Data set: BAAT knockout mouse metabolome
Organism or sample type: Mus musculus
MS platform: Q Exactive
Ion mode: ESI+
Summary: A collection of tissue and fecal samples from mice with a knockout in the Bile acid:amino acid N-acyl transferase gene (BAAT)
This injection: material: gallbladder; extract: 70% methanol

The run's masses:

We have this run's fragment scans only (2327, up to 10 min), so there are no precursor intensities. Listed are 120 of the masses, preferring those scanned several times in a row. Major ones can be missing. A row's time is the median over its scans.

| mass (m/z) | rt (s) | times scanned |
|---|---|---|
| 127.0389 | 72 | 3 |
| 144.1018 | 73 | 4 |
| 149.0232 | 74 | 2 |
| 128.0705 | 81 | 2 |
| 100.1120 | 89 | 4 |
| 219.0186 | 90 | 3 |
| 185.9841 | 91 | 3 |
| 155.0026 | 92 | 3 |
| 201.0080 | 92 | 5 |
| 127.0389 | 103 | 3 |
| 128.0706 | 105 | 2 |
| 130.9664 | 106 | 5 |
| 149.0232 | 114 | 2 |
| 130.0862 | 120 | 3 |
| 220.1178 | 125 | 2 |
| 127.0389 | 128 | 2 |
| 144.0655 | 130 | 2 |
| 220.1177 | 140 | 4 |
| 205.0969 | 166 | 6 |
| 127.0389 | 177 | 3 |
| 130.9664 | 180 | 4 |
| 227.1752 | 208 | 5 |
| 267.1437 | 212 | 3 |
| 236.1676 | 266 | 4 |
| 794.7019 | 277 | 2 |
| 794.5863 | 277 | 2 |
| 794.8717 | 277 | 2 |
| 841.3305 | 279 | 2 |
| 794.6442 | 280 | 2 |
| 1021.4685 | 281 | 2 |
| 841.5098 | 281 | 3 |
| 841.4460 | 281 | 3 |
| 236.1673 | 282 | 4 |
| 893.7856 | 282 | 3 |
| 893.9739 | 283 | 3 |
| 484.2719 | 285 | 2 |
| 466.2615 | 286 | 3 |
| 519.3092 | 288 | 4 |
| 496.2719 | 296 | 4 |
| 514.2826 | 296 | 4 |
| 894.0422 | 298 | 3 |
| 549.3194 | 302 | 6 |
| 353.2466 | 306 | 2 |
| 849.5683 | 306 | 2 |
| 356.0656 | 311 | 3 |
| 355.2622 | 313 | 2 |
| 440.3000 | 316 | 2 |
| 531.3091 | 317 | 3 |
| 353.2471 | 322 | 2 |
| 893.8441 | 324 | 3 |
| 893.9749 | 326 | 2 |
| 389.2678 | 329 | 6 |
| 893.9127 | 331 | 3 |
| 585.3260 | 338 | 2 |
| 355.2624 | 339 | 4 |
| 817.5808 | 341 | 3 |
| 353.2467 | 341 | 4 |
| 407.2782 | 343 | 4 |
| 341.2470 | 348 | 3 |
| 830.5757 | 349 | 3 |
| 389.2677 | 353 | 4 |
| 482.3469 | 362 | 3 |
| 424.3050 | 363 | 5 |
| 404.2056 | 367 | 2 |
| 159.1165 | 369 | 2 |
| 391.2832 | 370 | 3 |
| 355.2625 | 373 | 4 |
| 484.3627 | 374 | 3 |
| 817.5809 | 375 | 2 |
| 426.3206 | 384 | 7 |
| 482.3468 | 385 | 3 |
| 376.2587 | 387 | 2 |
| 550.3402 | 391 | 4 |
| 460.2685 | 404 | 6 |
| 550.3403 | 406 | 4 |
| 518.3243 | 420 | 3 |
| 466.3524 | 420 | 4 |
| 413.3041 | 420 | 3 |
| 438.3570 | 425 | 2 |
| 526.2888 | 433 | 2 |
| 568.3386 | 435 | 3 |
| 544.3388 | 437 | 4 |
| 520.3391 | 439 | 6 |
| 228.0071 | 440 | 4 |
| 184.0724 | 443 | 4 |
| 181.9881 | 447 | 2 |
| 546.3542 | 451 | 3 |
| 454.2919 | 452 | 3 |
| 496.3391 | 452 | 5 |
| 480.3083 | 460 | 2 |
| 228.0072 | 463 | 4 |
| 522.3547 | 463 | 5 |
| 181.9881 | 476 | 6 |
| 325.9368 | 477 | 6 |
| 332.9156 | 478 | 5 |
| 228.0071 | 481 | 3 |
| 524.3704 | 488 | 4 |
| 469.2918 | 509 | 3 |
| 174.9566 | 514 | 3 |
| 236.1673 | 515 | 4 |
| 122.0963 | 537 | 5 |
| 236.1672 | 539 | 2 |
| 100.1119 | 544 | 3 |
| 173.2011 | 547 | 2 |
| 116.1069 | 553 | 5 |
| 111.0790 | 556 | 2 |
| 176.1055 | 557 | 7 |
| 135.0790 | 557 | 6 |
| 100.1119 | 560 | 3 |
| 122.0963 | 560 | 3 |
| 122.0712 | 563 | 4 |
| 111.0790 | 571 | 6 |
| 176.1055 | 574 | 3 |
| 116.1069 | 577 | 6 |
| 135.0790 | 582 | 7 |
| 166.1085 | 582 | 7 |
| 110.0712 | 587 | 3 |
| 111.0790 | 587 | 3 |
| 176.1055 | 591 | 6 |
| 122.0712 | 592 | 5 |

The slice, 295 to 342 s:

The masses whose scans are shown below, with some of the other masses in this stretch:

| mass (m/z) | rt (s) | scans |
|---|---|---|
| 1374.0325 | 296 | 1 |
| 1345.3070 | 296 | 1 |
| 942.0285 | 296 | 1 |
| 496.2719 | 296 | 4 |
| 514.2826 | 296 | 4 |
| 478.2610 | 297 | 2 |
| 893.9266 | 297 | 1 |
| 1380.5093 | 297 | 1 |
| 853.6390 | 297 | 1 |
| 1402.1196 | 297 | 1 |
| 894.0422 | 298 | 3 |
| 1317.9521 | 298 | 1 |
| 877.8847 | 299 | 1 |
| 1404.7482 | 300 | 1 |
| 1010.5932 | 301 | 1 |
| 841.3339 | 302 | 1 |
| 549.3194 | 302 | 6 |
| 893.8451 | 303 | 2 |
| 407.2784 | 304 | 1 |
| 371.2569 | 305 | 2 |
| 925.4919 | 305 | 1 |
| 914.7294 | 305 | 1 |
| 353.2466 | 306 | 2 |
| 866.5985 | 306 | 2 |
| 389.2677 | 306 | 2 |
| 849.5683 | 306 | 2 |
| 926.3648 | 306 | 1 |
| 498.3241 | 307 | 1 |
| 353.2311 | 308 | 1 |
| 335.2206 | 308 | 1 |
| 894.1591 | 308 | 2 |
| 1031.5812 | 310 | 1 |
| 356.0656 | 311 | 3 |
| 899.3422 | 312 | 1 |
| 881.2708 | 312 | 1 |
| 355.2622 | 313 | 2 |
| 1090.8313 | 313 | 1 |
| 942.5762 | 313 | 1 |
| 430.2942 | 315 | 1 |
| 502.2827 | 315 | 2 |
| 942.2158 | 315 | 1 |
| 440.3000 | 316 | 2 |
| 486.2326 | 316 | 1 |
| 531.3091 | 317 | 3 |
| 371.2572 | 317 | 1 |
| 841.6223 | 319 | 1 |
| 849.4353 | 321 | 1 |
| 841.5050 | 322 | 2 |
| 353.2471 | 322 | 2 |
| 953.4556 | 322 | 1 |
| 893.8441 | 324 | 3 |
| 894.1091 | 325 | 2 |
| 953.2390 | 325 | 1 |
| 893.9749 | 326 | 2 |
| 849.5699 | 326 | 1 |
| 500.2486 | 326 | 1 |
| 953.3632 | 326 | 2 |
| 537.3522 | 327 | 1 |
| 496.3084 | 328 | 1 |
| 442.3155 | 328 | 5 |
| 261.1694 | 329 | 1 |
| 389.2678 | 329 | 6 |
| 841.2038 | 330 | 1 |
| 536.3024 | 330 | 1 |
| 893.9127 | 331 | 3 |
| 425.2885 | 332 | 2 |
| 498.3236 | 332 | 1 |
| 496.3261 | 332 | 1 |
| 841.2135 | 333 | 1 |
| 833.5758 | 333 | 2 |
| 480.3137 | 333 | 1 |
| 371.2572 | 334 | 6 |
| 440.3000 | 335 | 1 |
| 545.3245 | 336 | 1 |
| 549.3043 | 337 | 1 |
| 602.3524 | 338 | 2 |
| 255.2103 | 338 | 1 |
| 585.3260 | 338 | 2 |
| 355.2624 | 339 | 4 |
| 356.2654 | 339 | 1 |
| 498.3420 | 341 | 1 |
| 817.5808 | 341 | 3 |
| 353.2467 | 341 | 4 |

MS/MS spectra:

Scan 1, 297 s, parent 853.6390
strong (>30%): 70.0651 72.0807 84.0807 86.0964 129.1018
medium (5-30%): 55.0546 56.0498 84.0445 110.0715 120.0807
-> Small ions: 129.1018 C6H13N2O+, 120.0807 C8H10N+, 110.0715 C5H8N3+, 86.0964 C5H12N+, 84.0807 C5H10N+, 84.0445 C4H6NO+, 72.0807 C4H10N+, 70.0651 C4H8N+, 56.0498 C3H6N+, 55.0546 C4H7+. Often a marker: 120.0807 (phenylalanine immonium), 110.0715 (histidine immonium), 86.0964 (leucine or isoleucine immonium); isomers are possible.

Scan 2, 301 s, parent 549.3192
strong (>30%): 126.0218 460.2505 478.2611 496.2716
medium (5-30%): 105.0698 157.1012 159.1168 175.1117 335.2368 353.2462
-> Level 3: related to the [M+NH4]+ ion of Taurocholic acid, CC(CCC(=O)NCCS(=O)(=O)O)C1CCC2C3C(O)CC4CC(O)CCC4(C)C3CC(O)C12C, with +O (+15.9949 Da). So [M+NH4]+ of C26H45NO8S. Treat the relationship as a lead only.
Peak formulas, by exact mass: 496.2716 C26H42NO6S+; 478.2611 C26H40NO5S+; 175.1117 C12H15O+; 159.1168 C12H15+; 157.1012 C12H13+; 126.0218 C2H8NO3S+; 105.0698 C8H9+

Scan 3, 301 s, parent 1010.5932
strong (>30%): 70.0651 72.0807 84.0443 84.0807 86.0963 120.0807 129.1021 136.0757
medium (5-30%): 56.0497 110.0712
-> Small ions: 136.0757 C8H10NO+, 129.1021 C6H13N2O+, 120.0807 C8H10N+, 110.0712 C5H8N3+, 86.0963 C5H12N+, 84.0807 C5H10N+, 84.0443 C4H6NO+, 72.0807 C4H10N+, 70.0651 C4H8N+, 56.0497 C3H6N+. Often a marker: 136.0757 (tyrosine immonium), 120.0807 (phenylalanine immonium), 110.0712 (histidine immonium); isomers are possible.

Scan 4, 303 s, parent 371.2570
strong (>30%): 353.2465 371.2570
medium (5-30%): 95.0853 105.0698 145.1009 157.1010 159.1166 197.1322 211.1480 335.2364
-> Composition C24H35O3+; not identified further. May be an in-source fragment.
Peak formulas, by exact mass: 371.2570 precursor; 353.2465 C24H33O2+; 335.2364 C24H31O+; 211.1480 C16H19+; 197.1322 C15H17+; 159.1166 C12H15+; 157.1010 C12H13+; 145.1009 C11H13+; 105.0698 C8H9+; 95.0853 C7H11+

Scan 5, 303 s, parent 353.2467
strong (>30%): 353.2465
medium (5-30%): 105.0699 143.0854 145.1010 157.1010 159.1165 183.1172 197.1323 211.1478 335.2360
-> Composition C24H33O2+; not identified further. May be an in-source fragment.
Peak formulas, by exact mass: 353.2465 precursor; 335.2360 C24H31O+; 211.1478 C16H19+; 197.1323 C15H17+; 183.1172 C14H15+; 159.1165 C12H15+; 157.1010 C12H13+; 145.1010 C11H13+; 143.0854 C11H11+; 105.0699 C8H9+

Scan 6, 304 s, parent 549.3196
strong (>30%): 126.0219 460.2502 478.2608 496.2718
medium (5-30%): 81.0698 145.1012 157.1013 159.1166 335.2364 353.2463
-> Likely formula C26H45NO8S ([M+NH4]+, ion C26H49N2O8S+).
Peak formulas, by exact mass: 496.2718 C26H42NO6S+; 478.2608 C26H40NO5S+; 460.2502 C26H38NO4S+; 159.1166 C12H15+; 157.1013 C12H13+; 145.1012 C11H13+; 126.0219 C2H8NO3S+; 81.0698 C6H9+
Ranked candidates for C26H45NO8S [M+NH4]+: CC(CCC(=O)NCCS(=O)(=O)O)C1CCC2(O)C3C(O)CC4CC(O)CC(O)C4(C)C3CCC12C: 0.07; CC(CCC(=O)NCCS(=O)(=O)O)C1CCC2C3C(O)CC4C(O)C(O)CCC4(C)C3CC(O)C12C: 0.04; none of these: 0.89

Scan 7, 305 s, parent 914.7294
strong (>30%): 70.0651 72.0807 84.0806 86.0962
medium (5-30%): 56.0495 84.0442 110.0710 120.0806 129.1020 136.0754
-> Small ions: 136.0754 C8H10NO+, 129.1020 C6H13N2O+, 120.0806 C8H10N+, 110.0710 C5H8N3+, 86.0962 C5H12N+, 84.0806 C5H10N+, 84.0442 C4H6NO+, 72.0807 C4H10N+, 70.0651 C4H8N+, 56.0495 C3H6N+. Often a marker: 136.0754 (tyrosine immonium), 120.0806 (phenylalanine immonium), 110.0710 (histidine immonium); isomers are possible.

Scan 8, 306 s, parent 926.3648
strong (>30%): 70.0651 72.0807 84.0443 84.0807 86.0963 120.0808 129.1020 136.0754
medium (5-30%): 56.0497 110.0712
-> Small ions: 136.0754 C8H10NO+, 129.1020 C6H13N2O+, 120.0808 C8H10N+, 110.0712 C5H8N3+, 86.0963 C5H12N+, 84.0807 C5H10N+, 84.0443 C4H6NO+, 72.0807 C4H10N+, 70.0651 C4H8N+, 56.0497 C3H6N+. Often a marker: 136.0754 (tyrosine immonium), 120.0808 (phenylalanine immonium), 110.0712 (histidine immonium); isomers are possible.

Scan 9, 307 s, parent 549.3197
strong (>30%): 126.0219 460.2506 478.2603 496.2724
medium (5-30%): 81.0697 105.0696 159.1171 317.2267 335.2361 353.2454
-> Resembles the [M+NH4]+ spectrum of a known compound (CC(CCC(=O)O)C1CCC2C3C(O)CC4CC(NCCS(=O)(=O)O)CCC4(C)C3CC(O)C12C, m/z 533.3255); the precursor differs by +O. Formula C26H45NO8S, [M+NH4]+. Treat the relationship as a lead only.
Peak formulas, by exact mass: 496.2724 C26H42NO6S+; 478.2603 C26H40NO5S+; 460.2506 C26H38NO4S+; 353.2454 C16H37N2O4S+; 159.1171 C12H15+; 126.0219 C2H8NO3S+; 105.0696 C8H9+; 81.0697 C6H9+

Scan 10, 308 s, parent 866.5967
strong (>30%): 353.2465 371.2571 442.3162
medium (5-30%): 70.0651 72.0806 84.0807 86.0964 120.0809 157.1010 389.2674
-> Composition C48H84NO12+; not identified further. This ion alone may not settle the call.
Peak formulas, by exact mass: 442.3162 C24H44NO6+; 389.2674 C24H37O4+; 371.2571 C24H35O3+; 353.2465 C24H33O2+; 157.1010 C12H13+; 120.0809 C8H10N+; 86.0964 C5H12N+; 84.0807 C5H10N+; 72.0806 C4H10N+; 70.0651 C4H8N+

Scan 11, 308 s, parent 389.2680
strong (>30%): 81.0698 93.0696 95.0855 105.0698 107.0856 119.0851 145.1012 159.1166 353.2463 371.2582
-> Composition C24H37O4+; not identified further. Likely class: Steroids and steroid derivatives.
Peak formulas, by exact mass: 371.2582 C24H35O3+; 353.2463 C24H33O2+; 159.1166 C12H15+; 145.1012 C11H13+; 119.0851 C9H11+; 107.0856 C8H11+; 105.0698 C8H9+; 95.0855 C7H11+; 93.0696 C7H9+; 81.0698 C6H9+

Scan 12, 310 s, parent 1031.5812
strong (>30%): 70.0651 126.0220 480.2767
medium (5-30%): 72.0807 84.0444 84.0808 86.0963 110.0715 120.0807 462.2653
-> Small ions: 120.0807 C8H10N+, 110.0715 C5H8N3+, 86.0963 C5H12N+, 84.0808 C5H10N+, 84.0444 C4H6NO+, 72.0807 C4H10N+, 70.0651 C4H8N+. Often a marker: 86.0963 (leucine or isoleucine immonium), 84.0808 (lysine or pipecolate immonium), 70.0651 (proline immonium); isomers are possible.

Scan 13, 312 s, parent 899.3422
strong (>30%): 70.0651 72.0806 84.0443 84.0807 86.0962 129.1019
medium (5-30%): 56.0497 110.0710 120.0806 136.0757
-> Small ions: 136.0757 C8H10NO+, 129.1019 C6H13N2O+, 120.0806 C8H10N+, 110.0710 C5H8N3+, 86.0962 C5H12N+, 84.0807 C5H10N+, 84.0443 C4H6NO+, 72.0806 C4H10N+, 70.0651 C4H8N+, 56.0497 C3H6N+. Often a marker: 136.0757 (tyrosine immonium), 120.0806 (phenylalanine immonium), 110.0710 (histidine immonium); isomers are possible.

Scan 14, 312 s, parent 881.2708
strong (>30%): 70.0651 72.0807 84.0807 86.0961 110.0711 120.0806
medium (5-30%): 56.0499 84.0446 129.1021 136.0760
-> Small ions: 136.0760 C8H10NO+, 129.1021 C6H13N2O+, 120.0806 C8H10N+, 110.0711 C5H8N3+, 86.0961 C5H12N+, 84.0807 C5H10N+, 84.0446 C4H6NO+, 72.0807 C4H10N+, 70.0651 C4H8N+, 56.0499 C3H6N+. Often a marker: 120.0806 (phenylalanine immonium), 110.0711 (histidine immonium), 86.0961 (leucine or isoleucine immonium); isomers are possible.

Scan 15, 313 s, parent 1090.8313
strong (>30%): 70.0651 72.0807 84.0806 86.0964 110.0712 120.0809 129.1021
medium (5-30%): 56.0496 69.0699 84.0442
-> Small ions: 129.1021 C6H13N2O+, 120.0809 C8H10N+, 110.0712 C5H8N3+, 86.0964 C5H12N+, 84.0806 C5H10N+, 84.0442 C4H6NO+, 72.0807 C4H10N+, 70.0651 C4H8N+, 69.0699 C5H9+, 56.0496 C3H6N+. Often a marker: 120.0809 (phenylalanine immonium), 110.0712 (histidine immonium), 86.0964 (leucine or isoleucine immonium); isomers are possible.

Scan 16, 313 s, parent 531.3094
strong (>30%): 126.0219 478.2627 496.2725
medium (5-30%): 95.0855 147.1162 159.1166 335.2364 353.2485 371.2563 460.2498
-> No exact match. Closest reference: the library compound, CC(CCC(=O)O)C1CCC2C3C(O)CC4CC(NCCS(=O)(=O)O)CCC4(C)C3CCC12C ([M+NH4]+ 517.3306), shifted by +13.9793 (+O -H2). That gives C26H43NO7S ([M+NH4]+). The formula is firmer than the structure.
Peak formulas, by exact mass: 496.2725 C26H42NO6S+; 478.2627 C26H40NO5S+; 460.2498 C26H38NO4S+; 371.2563 C24H35O3+; 159.1166 C12H15+; 147.1162 C11H15+; 126.0219 C2H8NO3S+; 95.0855 C7H11+

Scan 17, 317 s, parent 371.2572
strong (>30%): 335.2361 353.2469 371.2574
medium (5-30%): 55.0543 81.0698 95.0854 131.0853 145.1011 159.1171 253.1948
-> Composition C24H35O3+; not identified further. Likely class: Steroids and steroid derivatives.
Peak formulas, by exact mass: 371.2574 precursor; 353.2469 C24H33O2+; 335.2361 C24H31O+; 253.1948 C19H25+; 159.1171 C12H15+; 145.1011 C11H13+; 131.0853 C10H11+; 95.0854 C7H11+; 81.0698 C6H9+; 55.0543 C4H7+

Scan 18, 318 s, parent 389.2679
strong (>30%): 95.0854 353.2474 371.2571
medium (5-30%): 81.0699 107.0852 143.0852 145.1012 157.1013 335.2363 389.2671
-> Composition C24H37O4+; not identified further.
Peak formulas, by exact mass: 389.2671 precursor; 371.2571 C24H35O3+; 353.2474 C24H33O2+; 335.2363 C24H31O+; 157.1013 C12H13+; 145.1012 C11H13+; 143.0852 C11H11+; 107.0852 C8H11+; 95.0854 C7H11+; 81.0699 C6H9+

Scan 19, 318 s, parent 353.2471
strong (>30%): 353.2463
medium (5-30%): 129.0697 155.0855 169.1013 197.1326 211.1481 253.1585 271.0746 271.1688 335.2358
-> Composition C24H33O2+; not identified further.
Peak formulas, by exact mass: 353.2463 precursor; 335.2358 C24H31O+; 271.1688 C18H23O2+; 253.1585 C18H21O+; 211.1481 C16H19+; 197.1326 C15H17+; 169.1013 C13H13+; 155.0855 C12H11+; 129.0697 C10H9+

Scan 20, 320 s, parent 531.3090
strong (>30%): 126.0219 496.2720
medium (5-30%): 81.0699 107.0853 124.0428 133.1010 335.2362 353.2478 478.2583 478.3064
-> Likely formula C26H43NO7S ([M+NH4]+, ion C26H47N2O7S+).
Peak formulas, by exact mass: 496.2720 C26H42NO6S+; 353.2478 C24H33O2+; 133.1010 C10H13+; 126.0219 C2H8NO3S+; 124.0428 C3H10NO2S+; 107.0853 C8H11+; 81.0699 C6H9+
Ranked candidates for C26H43NO7S [M+NH4]+: 7-oxo-taurodeoxycholate, CC(CCC(=O)NCCS(=O)(=O)O)C1CCC2C3C(=O)CC4CC(O)CCC4(C)C3CC(O)C12C: 0.17; CC(CCC(=O)NCCS(=O)(=O)O)C1CCC2C3C(=O)C(O)C4CC(O)CCC4(C)C3CCC12C (in silico): 0.09; none of these: 0.74

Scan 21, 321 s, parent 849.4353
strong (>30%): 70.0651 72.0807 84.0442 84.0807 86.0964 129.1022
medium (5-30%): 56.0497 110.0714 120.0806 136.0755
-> Small ions: 136.0755 C8H10NO+, 129.1022 C6H13N2O+, 120.0806 C8H10N+, 110.0714 C5H8N3+, 86.0964 C5H12N+, 84.0807 C5H10N+, 84.0442 C4H6NO+, 72.0807 C4H10N+, 70.0651 C4H8N+, 56.0497 C3H6N+. Often a marker: 120.0806 (phenylalanine immonium), 110.0714 (histidine immonium), 86.0964 (leucine or isoleucine immonium); isomers are possible.

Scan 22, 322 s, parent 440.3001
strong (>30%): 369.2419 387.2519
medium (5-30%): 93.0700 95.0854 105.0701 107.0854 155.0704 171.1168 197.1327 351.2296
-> Likely formula C24H38O6 ([M+NH4]+, ion C24H42NO6+).
Peak formulas, by exact mass: 387.2519 C24H35O4+; 369.2419 C24H33O3+; 197.1327 C15H17+; 171.1168 C13H15+; 155.0704 C8H11O3+; 107.0854 C8H11+; 105.0701 C8H9+; 95.0854 C7H11+; 93.0700 C7H9+
Ranked candidates for C24H38O6 [M+NH4]+: CC(CCC(=O)O)C1CCC2C3C(O)CC4CC(O)CCC4(C)C3C(=O)C(O)C12C: 0.18; CC(CCC(=O)O)C1CCC2C3C(=O)C(O)C4CC(O)CCC4(C)C3CC(O)C12C: 0.06; CC(CCC(=O)O)C1CCC2C3C(O)CC4CC(O)CCC4(C)C3CC(=O)OC12C: 0.06; none of these: 0.70

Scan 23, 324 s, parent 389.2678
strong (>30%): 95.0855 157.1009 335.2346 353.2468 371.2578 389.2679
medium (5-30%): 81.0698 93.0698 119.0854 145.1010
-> Composition C24H37O4+; not identified further.
Peak formulas, by exact mass: 389.2679 precursor; 371.2578 C24H35O3+; 353.2468 C24H33O2+; 157.1009 C12H13+; 145.1010 C11H13+; 119.0854 C9H11+; 95.0855 C7H11+; 93.0698 C7H9+; 81.0698 C6H9+

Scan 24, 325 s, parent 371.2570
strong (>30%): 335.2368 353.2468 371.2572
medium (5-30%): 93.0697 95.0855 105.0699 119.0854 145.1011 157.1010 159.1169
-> Composition C24H35O3+; not identified further.
Peak formulas, by exact mass: 371.2572 precursor; 353.2468 C24H33O2+; 335.2368 C24H31O+; 159.1169 C12H15+; 157.1010 C12H13+; 145.1011 C11H13+; 119.0854 C9H11+; 105.0699 C8H9+; 95.0855 C7H11+; 93.0697 C7H9+

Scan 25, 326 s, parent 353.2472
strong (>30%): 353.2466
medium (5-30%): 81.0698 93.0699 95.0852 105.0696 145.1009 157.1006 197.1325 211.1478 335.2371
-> Composition C24H33O2+; not identified further.
Peak formulas, by exact mass: 353.2466 precursor; 335.2371 C24H31O+; 211.1478 C16H19+; 197.1325 C15H17+; 157.1006 C12H13+; 145.1009 C11H13+; 105.0696 C8H9+; 95.0852 C7H11+; 93.0699 C7H9+; 81.0698 C6H9+

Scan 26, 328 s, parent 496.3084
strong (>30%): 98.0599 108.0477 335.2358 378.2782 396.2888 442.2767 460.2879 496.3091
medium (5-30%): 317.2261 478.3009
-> Composition C27H46NO5S+; not identified further.
Peak formulas, by exact mass: 496.3091 precursor; 460.2879 C27H42NO3S+; 442.2767 C27H40NO2S+; 396.2888 C26H38NO2+; 378.2782 C26H36NO+; 335.2358 C24H31O+; 317.2261 C24H29+; 108.0477 C3H10NOS+; 98.0599 C5H8NO+

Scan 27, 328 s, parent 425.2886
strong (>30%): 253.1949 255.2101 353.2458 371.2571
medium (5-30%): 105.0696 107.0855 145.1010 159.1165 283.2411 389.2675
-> Likely formula C24H40O6 ([M+H]+, ion C24H41O6+).
Peak formulas, by exact mass: 389.2675 C24H37O4+; 371.2571 C24H35O3+; 353.2458 C24H33O2+; 283.2411 C21H31+; 159.1165 C12H15+; 145.1010 C11H13+; 107.0855 C8H11+; 105.0696 C8H9+

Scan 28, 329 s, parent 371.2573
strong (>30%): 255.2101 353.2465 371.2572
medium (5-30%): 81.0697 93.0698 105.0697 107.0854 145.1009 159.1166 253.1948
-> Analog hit: 9-acetyl-17-hydroxy-10,14-dimethyl-20-oxahexacyclo[11.9.0.0<2,10>.0<4,9>.0<14, 19>.0<19,21>]docosane | CC(=O)C12CCCCC1CC1C3CC4OC45CC(O)CCC5(C)C3CCC12C | [M+H-H2O]+ | delta +1.9793 | +O -CH2. That gives C24H35O3+. The scaffold is a hypothesis.
Peak formulas, by exact mass: 371.2572 precursor; 353.2465 C24H33O2+; 159.1166 C12H15+; 145.1009 C11H13+; 107.0854 C8H11+; 105.0697 C8H9+; 93.0698 C7H9+; 81.0697 C6H9+

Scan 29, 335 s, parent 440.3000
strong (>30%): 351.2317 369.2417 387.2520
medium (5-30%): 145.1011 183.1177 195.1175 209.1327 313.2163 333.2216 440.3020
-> Likely formula C24H38O6 ([M+NH4]+, ion C24H42NO6+).
Peak formulas, by exact mass: 440.3020 precursor; 387.2520 C24H35O4+; 369.2417 C24H33O3+; 351.2317 C24H31O2+; 313.2163 C21H29O2+; 209.1327 C16H17+; 195.1175 C15H15+; 145.1011 C11H13+
Ranked candidates for C24H38O6 [M+NH4]+: CC(CCC(=O)O)C1CCC2C3C(O)C(=O)C4CC(O)CCC4(C)C3CC(O)C12C: 0.09; Monoketocholic acid, CC(CCC(=O)O)C1CCC2C3C(O)CC4CC(O)CC(=O)C4(C)C3CC(O)C12C: 0.07; CC(CCC(=O)O)C1CCC2C3C(O)CC4CC(=O)C(O)CC4(C)C3CC(O)C12C: 0.07; none of these: 0.77

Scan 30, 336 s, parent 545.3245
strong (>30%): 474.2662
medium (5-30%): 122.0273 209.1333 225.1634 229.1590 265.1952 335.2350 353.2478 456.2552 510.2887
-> Likely formula C27H45NO7S ([M+NH4]+, ion C27H49N2O7S+). Likely class: Steroids and steroid derivatives.
Peak formulas, by exact mass: 510.2887 C27H44NO6S+; 474.2662 C27H40NO4S+; 456.2552 C27H38NO3S+; 353.2478 C24H33O2+; 335.2350 C16H35N2O3S+; 265.1952 C20H25+; 229.1590 C16H21O+; 225.1634 C17H21+; 122.0273 C3H8NO2S+
Ranked candidates for C27H45NO7S [M+NH4]+: CC(CCC(=O)NC(CS)C(=O)O)C1CCC2C3C(O)C(O)C4CC(O)CCC4(C)C3CC(O)C12C (in silico): 0.08; CC(CCC(=O)NC(CS)C(=O)O)C1CCC2C3C(O)CC4CC(O)CCC4(C)C3(O)CC(O)C12C (in silico): 0.03; CC(CCC(=O)NC(CS)C(=O)O)C1CCC2C3C(O)CC4CC(O)CCC4(C)C3CC(O)C12CO (in silico): 0.03; none of these: 0.86

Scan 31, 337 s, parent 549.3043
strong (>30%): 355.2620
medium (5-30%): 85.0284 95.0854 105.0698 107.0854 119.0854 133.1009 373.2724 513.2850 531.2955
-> Composition C30H45O9+; not identified further. Likely class: Steroids and steroid derivatives.
Peak formulas, by exact mass: 531.2955 C30H43O8+; 513.2850 C30H41O7+; 373.2724 C24H37O3+; 355.2620 C24H35O2+; 133.1009 C10H13+; 119.0854 C9H11+; 107.0854 C8H11+; 105.0698 C8H9+; 95.0854 C7H11+; 85.0284 C4H5O2+

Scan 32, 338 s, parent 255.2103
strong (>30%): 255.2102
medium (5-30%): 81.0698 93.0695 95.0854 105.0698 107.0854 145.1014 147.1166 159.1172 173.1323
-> Composition C19H27+; not identified further.
Peak formulas, by exact mass: 255.2102 precursor; 173.1323 C13H17+; 159.1172 C12H15+; 147.1166 C11H15+; 145.1014 C11H13+; 107.0854 C8H11+; 105.0698 C8H9+; 95.0854 C7H11+; 93.0695 C7H9+; 81.0698 C6H9+

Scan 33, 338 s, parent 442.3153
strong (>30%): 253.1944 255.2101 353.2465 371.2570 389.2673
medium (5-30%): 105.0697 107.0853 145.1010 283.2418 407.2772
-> Comes out with scan 27, and the two masses fit one molecule, C24H40O6, as [M+H]+ there and [M+NH4]+ here. The ion is then C24H44NO6+.
Peak formulas, by exact mass: 407.2772 C24H39O5+; 389.2673 C24H37O4+; 371.2570 C24H35O3+; 353.2465 C24H33O2+; 283.2418 C21H31+; 145.1010 C11H13+; 107.0853 C8H11+; 105.0697 C8H9+
Ranked candidates for C24H40O6 [M+NH4]+: 1b,3a,7b-Trihydroxy-5b-cholanoic acid, CC12CCC3C(C(O)CC4CC(O)CC(O)C43C)C1CCC2C(O)CCCC(=O)O: 0.05; CC(CC(O)C(=O)O)C1CC(O)C2C3C(O)CC4CC(O)CCC4(C)C3CCC12C: 0.04; CC(C(O)CC(=O)O)C1CCC2C3C(O)CC4CC(O)CCC4(C)C3CC(O)C12C: 0.03; none of these: 0.88

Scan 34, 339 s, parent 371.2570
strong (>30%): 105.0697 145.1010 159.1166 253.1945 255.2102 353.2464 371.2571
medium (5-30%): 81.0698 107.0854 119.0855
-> Level 3: related to the [M+H]+ ion of Bufalin, CC12CCC(O)CC1CCC1C2CCC2(C)C(c3ccc(=O)oc3)CCC12O, with -O (-15.9949 Da). That gives C24H34O3 ([M+H]+). The link is tentative.
Peak formulas, by exact mass: 371.2571 precursor; 353.2464 C24H33O2+; 255.2102 C19H27+; 159.1166 C12H15+; 145.1010 C11H13+; 119.0855 C9H11+; 107.0854 C8H11+; 105.0697 C8H9+; 81.0698 C6H9+

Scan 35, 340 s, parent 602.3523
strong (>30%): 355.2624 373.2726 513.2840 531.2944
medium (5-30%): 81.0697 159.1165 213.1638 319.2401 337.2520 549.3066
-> [M+NH4]+ of C30H48O11; a weak lead is choloyl-24-O-(beta-glucuronate), CC(CCC(=O)OC1OC(C(=O)O)C(O)C(O)C1O)C1CCC2C3C(O)CC4CC(O)CCC4(C)C3CC(O)C12C or something close to it.
Peak formulas, by exact mass: 549.3066 C30H45O9+; 531.2944 C30H43O8+; 513.2840 C30H41O7+; 373.2726 C24H37O3+; 213.1638 C16H21+; 159.1165 C12H15+; 81.0697 C6H9+
Ranked candidates for C30H48O11 [M+NH4]+: choloyl-24-O-(beta-glucuronate), CC(CCC(=O)OC1OC(C(=O)O)C(O)C(O)C1O)C1CCC2C3C(O)CC4CC(O)CCC4(C)C3CC(O)C12C: 0.16; Cholic acid glucuronide, CC(CCC(=O)O)C1CCC2C3C(O)CC4CC(OC5OC(C(=O)O)C(O)C(O)C5O)CCC4(C)C3CC(O)C12C: 0.05; none of these: 0.79

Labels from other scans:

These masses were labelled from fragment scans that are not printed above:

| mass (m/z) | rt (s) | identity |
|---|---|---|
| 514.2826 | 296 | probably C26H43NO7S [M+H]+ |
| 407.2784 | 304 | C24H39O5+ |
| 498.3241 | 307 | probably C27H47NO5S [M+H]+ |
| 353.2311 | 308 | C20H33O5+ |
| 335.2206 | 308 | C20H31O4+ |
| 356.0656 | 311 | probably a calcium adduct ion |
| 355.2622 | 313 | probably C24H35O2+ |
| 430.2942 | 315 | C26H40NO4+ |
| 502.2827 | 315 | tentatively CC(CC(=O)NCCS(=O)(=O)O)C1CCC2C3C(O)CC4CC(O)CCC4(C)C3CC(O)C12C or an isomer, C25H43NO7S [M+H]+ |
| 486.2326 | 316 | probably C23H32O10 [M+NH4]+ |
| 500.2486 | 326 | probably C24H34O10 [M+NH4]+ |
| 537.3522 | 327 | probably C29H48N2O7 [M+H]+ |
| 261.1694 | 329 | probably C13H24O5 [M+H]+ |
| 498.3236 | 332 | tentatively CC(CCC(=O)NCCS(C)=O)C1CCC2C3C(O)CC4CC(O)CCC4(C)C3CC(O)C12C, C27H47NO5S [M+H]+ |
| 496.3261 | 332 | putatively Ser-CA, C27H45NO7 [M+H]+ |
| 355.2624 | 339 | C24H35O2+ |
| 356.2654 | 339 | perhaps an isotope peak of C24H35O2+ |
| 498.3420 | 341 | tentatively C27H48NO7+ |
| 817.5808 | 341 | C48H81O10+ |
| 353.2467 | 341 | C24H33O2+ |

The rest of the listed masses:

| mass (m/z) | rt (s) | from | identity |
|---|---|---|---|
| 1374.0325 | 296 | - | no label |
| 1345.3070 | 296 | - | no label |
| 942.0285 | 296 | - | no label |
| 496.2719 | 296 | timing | probably [M+H-H2O]+ of the molecule that gives 514.2826 (C26H43NO7S) |
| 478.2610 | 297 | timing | probably [M+H-2H2O]+ of the molecule that gives 514.2826 (C26H43NO7S) |
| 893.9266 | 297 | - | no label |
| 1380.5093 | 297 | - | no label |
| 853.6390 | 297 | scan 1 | no label |
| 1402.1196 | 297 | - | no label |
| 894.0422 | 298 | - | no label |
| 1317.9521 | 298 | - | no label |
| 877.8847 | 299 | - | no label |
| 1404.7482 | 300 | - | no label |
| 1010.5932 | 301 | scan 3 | no label |
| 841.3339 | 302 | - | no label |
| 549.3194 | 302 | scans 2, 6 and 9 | probably C26H45NO8S [M+NH4]+ |
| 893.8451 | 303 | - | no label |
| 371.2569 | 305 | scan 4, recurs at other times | C24H35O3+ (perhaps background, or a peak's tail) |
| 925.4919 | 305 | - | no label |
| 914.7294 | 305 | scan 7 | no label |
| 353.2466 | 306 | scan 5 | C24H33O2+ |
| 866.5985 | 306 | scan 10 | probably C48H84NO12+ |
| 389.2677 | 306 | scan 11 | C24H37O4+ |
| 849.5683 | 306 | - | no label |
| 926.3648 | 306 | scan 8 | no label |
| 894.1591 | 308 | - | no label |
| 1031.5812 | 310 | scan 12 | no label |
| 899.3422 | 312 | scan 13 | no label |
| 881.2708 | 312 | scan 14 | no label |
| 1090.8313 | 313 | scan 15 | no label |
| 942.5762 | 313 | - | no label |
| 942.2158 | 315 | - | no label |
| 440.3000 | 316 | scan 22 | probably C24H38O6 [M+NH4]+ |
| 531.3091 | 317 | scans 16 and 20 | probably C26H43NO7S [M+NH4]+ |
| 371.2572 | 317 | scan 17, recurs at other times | C24H35O3+ (perhaps background, or a peak's tail) |
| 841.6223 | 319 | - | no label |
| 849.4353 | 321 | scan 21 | no label |
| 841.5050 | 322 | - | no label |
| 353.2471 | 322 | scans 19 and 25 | C24H33O2+ |
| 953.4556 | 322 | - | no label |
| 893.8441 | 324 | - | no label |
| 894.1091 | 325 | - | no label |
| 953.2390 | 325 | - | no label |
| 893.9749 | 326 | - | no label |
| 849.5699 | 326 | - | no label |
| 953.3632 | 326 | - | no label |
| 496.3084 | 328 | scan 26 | C27H46NO5S+ |
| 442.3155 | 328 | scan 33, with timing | probably [M+NH4]+ of the molecule that gives 425.2885 (C24H40O6) |
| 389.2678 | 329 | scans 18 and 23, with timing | probably [M+H-2H2O]+ of the molecule that gives 425.2885 (C24H40O6) |
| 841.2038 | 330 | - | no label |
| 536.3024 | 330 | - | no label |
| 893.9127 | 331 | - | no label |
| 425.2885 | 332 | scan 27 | probably C24H40O6 [M+H]+ |
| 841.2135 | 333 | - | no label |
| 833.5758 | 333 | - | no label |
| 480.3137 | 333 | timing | probably [M+H-H2O]+ of the molecule that gives 498.3236 (C27H47NO5S) |
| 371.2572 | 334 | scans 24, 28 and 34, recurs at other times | probably C24H34O3 [M+H]+ (perhaps background, or a peak's tail) |
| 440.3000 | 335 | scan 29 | probably C24H38O6 [M+NH4]+ |
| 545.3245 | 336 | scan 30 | probably C27H45NO7S [M+NH4]+ |
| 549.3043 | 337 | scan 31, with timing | probably [M+H-2H2O]+ of the molecule that gives 602.3524 (tentatively choloyl-24-O-(beta-glucuronate) or an isomer) |
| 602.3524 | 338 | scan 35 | tentatively choloyl-24-O-(beta-glucuronate) or an isomer, C30H48O11 [M+NH4]+ |
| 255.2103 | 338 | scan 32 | C19H27+ |
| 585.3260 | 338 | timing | probably [M+H]+ of the molecule that gives 602.3524 (tentatively choloyl-24-O-(beta-glucuronate) or an isomer) |

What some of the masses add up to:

- At 296 s, 3 masses probably come from one molecule, C26H43NO7S: 514.2826 [M+H]+, 496.2719 [M+H-H2O]+ and 478.2610 [M+H-2H2O]+.
- At 332 s, 3 masses probably come from one molecule, C24H40O6: 425.2885 [M+H]+, 442.3155 [M+NH4]+ and 389.2678 [M+H-2H2O]+.
- At 332 s, 2 masses probably come from one molecule, tentatively CC(CCC(=O)NCCS(C)=O)C1CCC2C3C(O)CC4CC(O)CCC4(C)C3CC(O)C12C (C27H47NO5S): 498.3236 [M+H]+ and 480.3137 [M+H-H2O]+.
- At 338 s, 3 masses probably come from one molecule, tentatively choloyl-24-O-(beta-glucuronate) or an isomer (C30H48O11): 602.3524 [M+NH4]+, 585.3260 [M+H]+ and 549.3043 [M+H-2H2O]+.